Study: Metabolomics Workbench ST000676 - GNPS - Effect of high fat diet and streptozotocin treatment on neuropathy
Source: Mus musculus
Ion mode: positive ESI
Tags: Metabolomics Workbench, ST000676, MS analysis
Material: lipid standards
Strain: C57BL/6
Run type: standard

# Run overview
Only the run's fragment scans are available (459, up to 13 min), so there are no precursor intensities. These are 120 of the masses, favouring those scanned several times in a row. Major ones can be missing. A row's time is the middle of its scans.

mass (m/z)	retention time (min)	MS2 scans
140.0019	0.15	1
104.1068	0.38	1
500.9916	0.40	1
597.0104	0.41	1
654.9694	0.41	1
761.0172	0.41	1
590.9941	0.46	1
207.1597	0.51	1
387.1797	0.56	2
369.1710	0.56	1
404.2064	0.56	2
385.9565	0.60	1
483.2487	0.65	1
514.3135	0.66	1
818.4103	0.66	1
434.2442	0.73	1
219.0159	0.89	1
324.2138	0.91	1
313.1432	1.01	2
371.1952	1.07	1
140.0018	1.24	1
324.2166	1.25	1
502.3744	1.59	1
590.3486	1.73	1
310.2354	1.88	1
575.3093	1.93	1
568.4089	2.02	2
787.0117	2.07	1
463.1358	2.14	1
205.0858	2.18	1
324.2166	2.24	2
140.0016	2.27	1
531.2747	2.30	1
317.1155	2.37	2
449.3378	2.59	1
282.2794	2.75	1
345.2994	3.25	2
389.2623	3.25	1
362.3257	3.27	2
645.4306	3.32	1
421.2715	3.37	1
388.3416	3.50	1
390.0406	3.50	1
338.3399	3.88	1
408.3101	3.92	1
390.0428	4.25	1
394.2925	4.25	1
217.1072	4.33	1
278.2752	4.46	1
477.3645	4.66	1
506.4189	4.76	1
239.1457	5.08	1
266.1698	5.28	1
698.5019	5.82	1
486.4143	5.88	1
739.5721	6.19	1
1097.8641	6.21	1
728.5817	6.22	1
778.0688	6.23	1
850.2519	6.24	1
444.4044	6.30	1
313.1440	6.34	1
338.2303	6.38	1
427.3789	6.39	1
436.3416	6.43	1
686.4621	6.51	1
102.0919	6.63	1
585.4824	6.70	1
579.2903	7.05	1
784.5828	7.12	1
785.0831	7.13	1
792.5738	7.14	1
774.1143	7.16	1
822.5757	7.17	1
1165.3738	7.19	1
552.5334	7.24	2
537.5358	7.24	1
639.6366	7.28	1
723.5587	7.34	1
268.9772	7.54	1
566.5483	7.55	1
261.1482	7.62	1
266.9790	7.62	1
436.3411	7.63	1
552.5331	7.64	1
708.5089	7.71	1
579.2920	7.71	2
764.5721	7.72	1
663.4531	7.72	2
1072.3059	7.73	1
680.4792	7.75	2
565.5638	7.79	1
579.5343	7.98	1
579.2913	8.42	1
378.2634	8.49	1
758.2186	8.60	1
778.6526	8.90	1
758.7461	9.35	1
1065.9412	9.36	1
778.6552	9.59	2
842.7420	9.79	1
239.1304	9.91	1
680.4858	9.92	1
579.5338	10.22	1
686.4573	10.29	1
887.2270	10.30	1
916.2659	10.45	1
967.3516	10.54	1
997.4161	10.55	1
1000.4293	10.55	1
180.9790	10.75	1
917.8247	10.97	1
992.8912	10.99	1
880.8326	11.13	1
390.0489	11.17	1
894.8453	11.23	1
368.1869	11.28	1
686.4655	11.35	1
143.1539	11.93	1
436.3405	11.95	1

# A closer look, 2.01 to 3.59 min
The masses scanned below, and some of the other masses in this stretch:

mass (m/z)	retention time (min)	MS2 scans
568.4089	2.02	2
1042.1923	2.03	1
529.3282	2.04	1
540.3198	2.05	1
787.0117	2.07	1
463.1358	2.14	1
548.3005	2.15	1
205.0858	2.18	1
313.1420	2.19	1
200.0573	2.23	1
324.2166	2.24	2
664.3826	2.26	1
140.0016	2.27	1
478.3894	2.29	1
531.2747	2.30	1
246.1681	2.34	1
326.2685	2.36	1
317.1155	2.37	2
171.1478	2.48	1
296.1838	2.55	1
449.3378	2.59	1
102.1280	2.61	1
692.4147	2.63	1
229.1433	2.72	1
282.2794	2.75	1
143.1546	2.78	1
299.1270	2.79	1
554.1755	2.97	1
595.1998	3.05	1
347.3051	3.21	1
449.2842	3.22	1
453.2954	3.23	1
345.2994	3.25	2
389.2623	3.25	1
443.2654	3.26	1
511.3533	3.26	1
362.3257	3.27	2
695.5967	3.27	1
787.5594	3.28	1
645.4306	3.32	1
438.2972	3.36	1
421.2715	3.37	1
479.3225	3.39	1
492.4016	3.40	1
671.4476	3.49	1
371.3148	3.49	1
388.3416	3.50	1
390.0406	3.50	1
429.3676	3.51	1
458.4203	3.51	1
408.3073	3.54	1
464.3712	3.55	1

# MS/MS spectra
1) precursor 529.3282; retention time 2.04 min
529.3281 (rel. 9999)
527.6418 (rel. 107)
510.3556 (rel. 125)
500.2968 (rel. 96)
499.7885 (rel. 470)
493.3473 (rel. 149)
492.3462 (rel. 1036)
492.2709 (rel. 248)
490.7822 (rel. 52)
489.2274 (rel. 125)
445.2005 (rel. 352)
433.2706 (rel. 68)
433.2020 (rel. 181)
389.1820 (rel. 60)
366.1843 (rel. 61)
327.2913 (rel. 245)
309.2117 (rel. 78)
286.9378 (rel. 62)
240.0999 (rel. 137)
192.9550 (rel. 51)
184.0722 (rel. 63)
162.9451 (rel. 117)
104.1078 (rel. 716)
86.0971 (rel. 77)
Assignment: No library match. No confident formula. Small ions: 104.1078 C5H14NO+, 86.0971 C5H12N+. Possible markers: 104.1078 (choline).

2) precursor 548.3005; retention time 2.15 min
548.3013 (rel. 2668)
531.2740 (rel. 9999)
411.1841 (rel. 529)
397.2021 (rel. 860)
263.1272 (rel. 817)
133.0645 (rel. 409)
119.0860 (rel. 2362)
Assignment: Likely formula C33H38O6 ([M+NH4]+, ion C33H42NO6+).

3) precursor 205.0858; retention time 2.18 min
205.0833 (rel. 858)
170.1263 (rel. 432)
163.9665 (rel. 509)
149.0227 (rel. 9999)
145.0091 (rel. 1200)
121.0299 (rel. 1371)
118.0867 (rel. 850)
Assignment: [M+H-H2O]+ of C12H14O4, probably Monobutyl phthalate, CCCCOC(=O)c1ccccc1C(=O)O. Class: Benzene and substituted derivatives. A better scan would help confirm this.
Structure candidates for C12H14O4 [M+H-H2O]+, most likely first: Monobutyl phthalate, CCCCOC(=O)c1ccccc1C(=O)O, p=0.74 | other, p=0.26

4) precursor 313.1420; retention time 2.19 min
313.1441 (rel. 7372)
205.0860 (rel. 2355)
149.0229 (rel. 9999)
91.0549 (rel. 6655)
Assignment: Assigned product ions: 205.0860 C12H13O3+, 149.0229 C8H5O3+, 91.0549 C7H7+. Likely Benzyl butyl phthalate, CCCCOC(=O)c1ccccc1C(=O)OCc1ccccc1 or a close isomer (C19H20O4, [M+H]+).

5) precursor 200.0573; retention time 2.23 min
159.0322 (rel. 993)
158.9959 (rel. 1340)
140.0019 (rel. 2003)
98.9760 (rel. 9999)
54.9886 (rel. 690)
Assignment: Probably not a sample metabolite as such: calcium adduct ion, CaC7H14NO3+.

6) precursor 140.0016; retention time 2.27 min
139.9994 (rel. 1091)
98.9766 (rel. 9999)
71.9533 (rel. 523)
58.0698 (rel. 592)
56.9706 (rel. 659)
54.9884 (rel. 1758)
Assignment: Likely inorganic or metal-containing ion.

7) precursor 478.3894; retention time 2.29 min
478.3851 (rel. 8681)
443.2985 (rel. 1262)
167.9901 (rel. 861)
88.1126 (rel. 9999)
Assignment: Tentative composition C29H52NO4+. A better scan would help confirm this.

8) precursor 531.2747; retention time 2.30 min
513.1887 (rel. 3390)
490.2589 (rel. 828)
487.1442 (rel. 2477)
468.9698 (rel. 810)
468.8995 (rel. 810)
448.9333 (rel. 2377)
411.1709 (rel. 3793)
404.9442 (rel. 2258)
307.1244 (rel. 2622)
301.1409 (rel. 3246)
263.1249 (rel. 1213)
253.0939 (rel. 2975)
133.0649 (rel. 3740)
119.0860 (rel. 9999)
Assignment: Tentative composition C33H39O6+. Another ion of the same compound would help confirm this.

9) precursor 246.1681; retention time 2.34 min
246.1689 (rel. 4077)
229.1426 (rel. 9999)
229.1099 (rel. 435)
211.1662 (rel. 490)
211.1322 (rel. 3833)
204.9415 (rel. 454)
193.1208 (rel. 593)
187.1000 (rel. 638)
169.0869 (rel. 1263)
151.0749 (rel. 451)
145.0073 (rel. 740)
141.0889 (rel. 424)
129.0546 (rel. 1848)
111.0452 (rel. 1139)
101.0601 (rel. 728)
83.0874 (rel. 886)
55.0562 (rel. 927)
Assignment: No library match. Formula candidates: C12H24NO4+ 0.72. Assuming C12H24NO4+: peaks explained: 229.1426 C12H21O4+, 211.1322 C12H19O3+. Precursor loses NH3 to 229.1426, H2O + NH3 to 211.1322.

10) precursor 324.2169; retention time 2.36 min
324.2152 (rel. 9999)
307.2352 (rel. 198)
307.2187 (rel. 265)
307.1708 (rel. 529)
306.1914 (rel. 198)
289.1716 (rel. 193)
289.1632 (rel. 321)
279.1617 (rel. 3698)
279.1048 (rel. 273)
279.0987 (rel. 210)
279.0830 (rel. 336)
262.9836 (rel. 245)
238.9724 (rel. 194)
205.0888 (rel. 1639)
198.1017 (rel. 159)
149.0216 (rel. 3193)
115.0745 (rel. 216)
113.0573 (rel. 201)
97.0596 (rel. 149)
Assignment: The ion is C18H30NO4+. A better scan would help confirm this.

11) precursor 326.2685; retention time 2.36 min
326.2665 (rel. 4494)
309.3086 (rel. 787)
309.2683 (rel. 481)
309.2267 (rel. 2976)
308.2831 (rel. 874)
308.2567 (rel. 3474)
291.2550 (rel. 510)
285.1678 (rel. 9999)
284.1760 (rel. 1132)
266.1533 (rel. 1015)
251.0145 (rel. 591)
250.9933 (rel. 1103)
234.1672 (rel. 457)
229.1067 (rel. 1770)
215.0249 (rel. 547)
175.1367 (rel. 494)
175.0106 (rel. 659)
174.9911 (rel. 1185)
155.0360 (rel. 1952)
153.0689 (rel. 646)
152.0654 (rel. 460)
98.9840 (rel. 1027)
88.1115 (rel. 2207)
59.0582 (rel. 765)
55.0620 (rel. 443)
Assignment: Tentative composition C19H36NO3+. Some main peaks are unassigned, so the spectrum may be mixed.

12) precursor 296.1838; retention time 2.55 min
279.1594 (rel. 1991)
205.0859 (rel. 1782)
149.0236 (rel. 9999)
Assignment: Peaks explained: 279.1594 C16H23O4+, 149.0236 C8H5O3+. [M+NH4]+ of C16H22O4; a weak lead is Dibutyl phthalate, CCCCOC(=O)c1ccccc1C(=O)OCCCC or something close to it. Class: Benzene and substituted derivatives.

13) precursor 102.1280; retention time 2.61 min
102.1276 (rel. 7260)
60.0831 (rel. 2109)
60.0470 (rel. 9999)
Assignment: Tentative composition C6H16N+.

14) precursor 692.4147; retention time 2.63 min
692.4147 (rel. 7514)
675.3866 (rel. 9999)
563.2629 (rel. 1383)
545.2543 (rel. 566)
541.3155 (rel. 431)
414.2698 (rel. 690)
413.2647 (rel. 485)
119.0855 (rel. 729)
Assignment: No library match. Formula candidates: C36H58N3O10+ 0.11. Precursor loses NH3 to 675.3866. Small ions: 119.0855 C9H11+.

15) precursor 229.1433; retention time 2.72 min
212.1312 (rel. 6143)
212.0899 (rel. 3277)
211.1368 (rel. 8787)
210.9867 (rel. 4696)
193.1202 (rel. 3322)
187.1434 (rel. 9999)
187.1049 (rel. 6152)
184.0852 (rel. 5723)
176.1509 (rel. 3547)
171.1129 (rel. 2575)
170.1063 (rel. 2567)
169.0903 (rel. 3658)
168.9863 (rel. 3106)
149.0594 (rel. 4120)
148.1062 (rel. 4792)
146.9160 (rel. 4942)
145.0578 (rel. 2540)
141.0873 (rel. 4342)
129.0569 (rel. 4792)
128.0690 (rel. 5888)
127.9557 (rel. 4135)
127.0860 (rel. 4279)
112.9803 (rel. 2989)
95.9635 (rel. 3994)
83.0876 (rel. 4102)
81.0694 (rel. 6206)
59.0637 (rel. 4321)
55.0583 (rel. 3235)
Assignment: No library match. No confident formula. Precursor loses C2H7N to 184.0852.

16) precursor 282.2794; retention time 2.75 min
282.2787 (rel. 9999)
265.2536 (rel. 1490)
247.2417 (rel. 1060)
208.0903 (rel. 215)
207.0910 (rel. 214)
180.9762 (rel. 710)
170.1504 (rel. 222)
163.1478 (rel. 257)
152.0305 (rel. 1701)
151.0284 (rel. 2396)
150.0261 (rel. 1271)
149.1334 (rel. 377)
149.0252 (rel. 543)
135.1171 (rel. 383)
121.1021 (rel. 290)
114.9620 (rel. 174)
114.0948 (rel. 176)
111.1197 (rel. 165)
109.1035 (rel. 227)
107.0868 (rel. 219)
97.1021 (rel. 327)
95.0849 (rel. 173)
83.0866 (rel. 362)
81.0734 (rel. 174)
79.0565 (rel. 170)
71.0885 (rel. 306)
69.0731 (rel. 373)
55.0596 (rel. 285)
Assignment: Assigned product ions: 265.2536 C18H33O+, 247.2417 C18H31+, 149.1334 C11H17+, 135.1171 C10H15+, 97.1021 C7H13+, 83.0866 C6H11+. Tentative composition C18H36NO+.

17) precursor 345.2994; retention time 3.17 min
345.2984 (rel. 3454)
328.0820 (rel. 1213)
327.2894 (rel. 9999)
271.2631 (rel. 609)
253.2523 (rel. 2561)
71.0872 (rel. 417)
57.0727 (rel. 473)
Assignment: Fragments: 327.2894 C20H39O3+, 271.2631 C17H35O2+, 253.2523 C17H33O+. The ion is C20H41O4+. Class: Glycerolipids.

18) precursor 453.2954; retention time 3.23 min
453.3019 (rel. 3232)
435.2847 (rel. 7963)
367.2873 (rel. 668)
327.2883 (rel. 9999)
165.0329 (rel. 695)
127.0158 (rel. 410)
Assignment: Likely formula C22H45O7P ([M+H]+, ion C22H46O7P+).
Structure candidates for C22H45O7P [M+H]+, most likely first: CCCCCCCCCCCCCCCCC(=O)OCC(O)COP(=O)(OC)OC (in silico), p=0.15 | other, p=0.85

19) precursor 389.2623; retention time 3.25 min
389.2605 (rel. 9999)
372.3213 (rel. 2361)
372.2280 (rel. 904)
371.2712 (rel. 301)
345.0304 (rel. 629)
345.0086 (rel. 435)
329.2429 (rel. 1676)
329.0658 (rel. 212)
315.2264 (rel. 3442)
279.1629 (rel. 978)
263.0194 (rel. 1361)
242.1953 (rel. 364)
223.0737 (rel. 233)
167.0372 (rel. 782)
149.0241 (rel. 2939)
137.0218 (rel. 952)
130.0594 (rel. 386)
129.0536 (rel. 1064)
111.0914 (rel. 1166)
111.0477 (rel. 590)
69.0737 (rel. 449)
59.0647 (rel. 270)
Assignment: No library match. No confident formula. Precursor loses C2H4O2 to 329.2429. Small ions: 111.0914 C6H11N2+.

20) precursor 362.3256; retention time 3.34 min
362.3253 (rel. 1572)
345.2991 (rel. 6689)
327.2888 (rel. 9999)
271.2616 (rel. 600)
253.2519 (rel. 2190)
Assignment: Fragments: 345.2991 C20H41O4+, 327.2888 C20H39O3+. Probably MG 17:0, C20H40O4, as [M+NH4]+.

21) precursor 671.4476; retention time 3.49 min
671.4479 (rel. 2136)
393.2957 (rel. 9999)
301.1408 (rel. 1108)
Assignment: Tentative composition C38H64NaO8+.

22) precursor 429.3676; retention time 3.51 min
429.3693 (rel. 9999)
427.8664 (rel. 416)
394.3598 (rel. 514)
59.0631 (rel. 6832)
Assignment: The ion is C24H49N2O4+. Another ion of the same compound would help confirm this.

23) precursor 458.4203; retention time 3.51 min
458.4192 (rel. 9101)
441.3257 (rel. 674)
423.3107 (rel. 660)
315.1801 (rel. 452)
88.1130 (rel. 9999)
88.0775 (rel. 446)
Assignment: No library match. Formula candidates: C27H56NO4+ 0.35. Small ions: 88.1130 C5H14N+.

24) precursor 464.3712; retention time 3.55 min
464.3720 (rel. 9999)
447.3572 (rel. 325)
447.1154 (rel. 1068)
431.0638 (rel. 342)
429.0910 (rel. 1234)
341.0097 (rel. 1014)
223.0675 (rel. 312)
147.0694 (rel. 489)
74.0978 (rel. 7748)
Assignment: Tentative composition C28H50NO4+. A better scan would help confirm this.

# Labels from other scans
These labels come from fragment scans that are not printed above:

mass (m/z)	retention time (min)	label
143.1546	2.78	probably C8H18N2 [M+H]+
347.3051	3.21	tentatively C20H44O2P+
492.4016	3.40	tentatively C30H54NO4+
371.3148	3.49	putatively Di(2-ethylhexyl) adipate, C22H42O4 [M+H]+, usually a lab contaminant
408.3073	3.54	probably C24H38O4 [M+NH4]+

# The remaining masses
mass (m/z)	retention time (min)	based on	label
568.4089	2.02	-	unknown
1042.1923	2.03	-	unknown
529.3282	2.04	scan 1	unknown
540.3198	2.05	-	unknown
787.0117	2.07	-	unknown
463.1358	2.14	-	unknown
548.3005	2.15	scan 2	probably C33H38O6 [M+NH4]+
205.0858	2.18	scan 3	likely Monobutyl phthalate, C12H14O4 [M+H-H2O]+, usually a lab contaminant
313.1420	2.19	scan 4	likely Benzyl butyl phthalate or an isomer, C19H20O4 [M+H]+, usually a lab contaminant
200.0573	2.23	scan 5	probably a calcium adduct ion
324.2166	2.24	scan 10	probably C18H30NO4+
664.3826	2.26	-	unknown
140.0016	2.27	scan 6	probably an inorganic or metal-containing ion
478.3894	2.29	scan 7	tentatively C29H52NO4+
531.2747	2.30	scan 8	tentatively C33H39O6+
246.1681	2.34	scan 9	unknown
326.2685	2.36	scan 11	tentatively C19H36NO3+ (the spectrum may be mixed)
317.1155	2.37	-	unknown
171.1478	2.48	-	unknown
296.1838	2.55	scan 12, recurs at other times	tentatively Dibutyl phthalate or an isomer, C16H22O4 [M+NH4]+, usually a lab contaminant (perhaps background, or a peak's tail)
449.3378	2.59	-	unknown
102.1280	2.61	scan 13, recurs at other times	tentatively C6H16N+ (perhaps background, or a peak's tail)
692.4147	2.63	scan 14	unknown
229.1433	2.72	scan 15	unknown
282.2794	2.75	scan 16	tentatively C18H36NO+
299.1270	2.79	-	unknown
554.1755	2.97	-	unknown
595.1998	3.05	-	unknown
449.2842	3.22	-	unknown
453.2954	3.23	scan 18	probably C22H45O7P [M+H]+
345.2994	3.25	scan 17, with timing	probably [M+H]+ of the molecule that gives 362.3257 (likely MG 17:0)
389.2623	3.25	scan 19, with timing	probably [M+2Na-H]+ of the molecule that gives 362.3257 (likely MG 17:0)
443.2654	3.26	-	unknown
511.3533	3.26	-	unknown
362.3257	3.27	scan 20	likely MG 17:0, C20H40O4 [M+NH4]+
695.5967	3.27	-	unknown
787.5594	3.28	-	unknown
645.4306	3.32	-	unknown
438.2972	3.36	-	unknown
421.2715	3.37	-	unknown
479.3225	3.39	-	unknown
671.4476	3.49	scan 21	tentatively C38H64NaO8+
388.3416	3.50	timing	probably [M+NH4]+ of the molecule that gives 371.3148 (putatively Di(2-ethylhexyl) adipate), usually a lab contaminant
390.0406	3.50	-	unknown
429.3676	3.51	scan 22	probably C24H49N2O4+
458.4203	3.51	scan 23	unknown
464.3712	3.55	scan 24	tentatively C28H50NO4+

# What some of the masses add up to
- At 3.27 min, 3 masses probably come from one molecule, likely MG 17:0 (C20H40O4): 362.3257 [M+NH4]+, 345.2994 [M+H]+ and 389.2623 [M+2Na-H]+.
- At 3.49 min, 2 masses probably come from one molecule, putatively Di(2-ethylhexyl) adipate (C22H42O4), usually a lab contaminant: 371.3148 [M+H]+ and 388.3416 [M+NH4]+.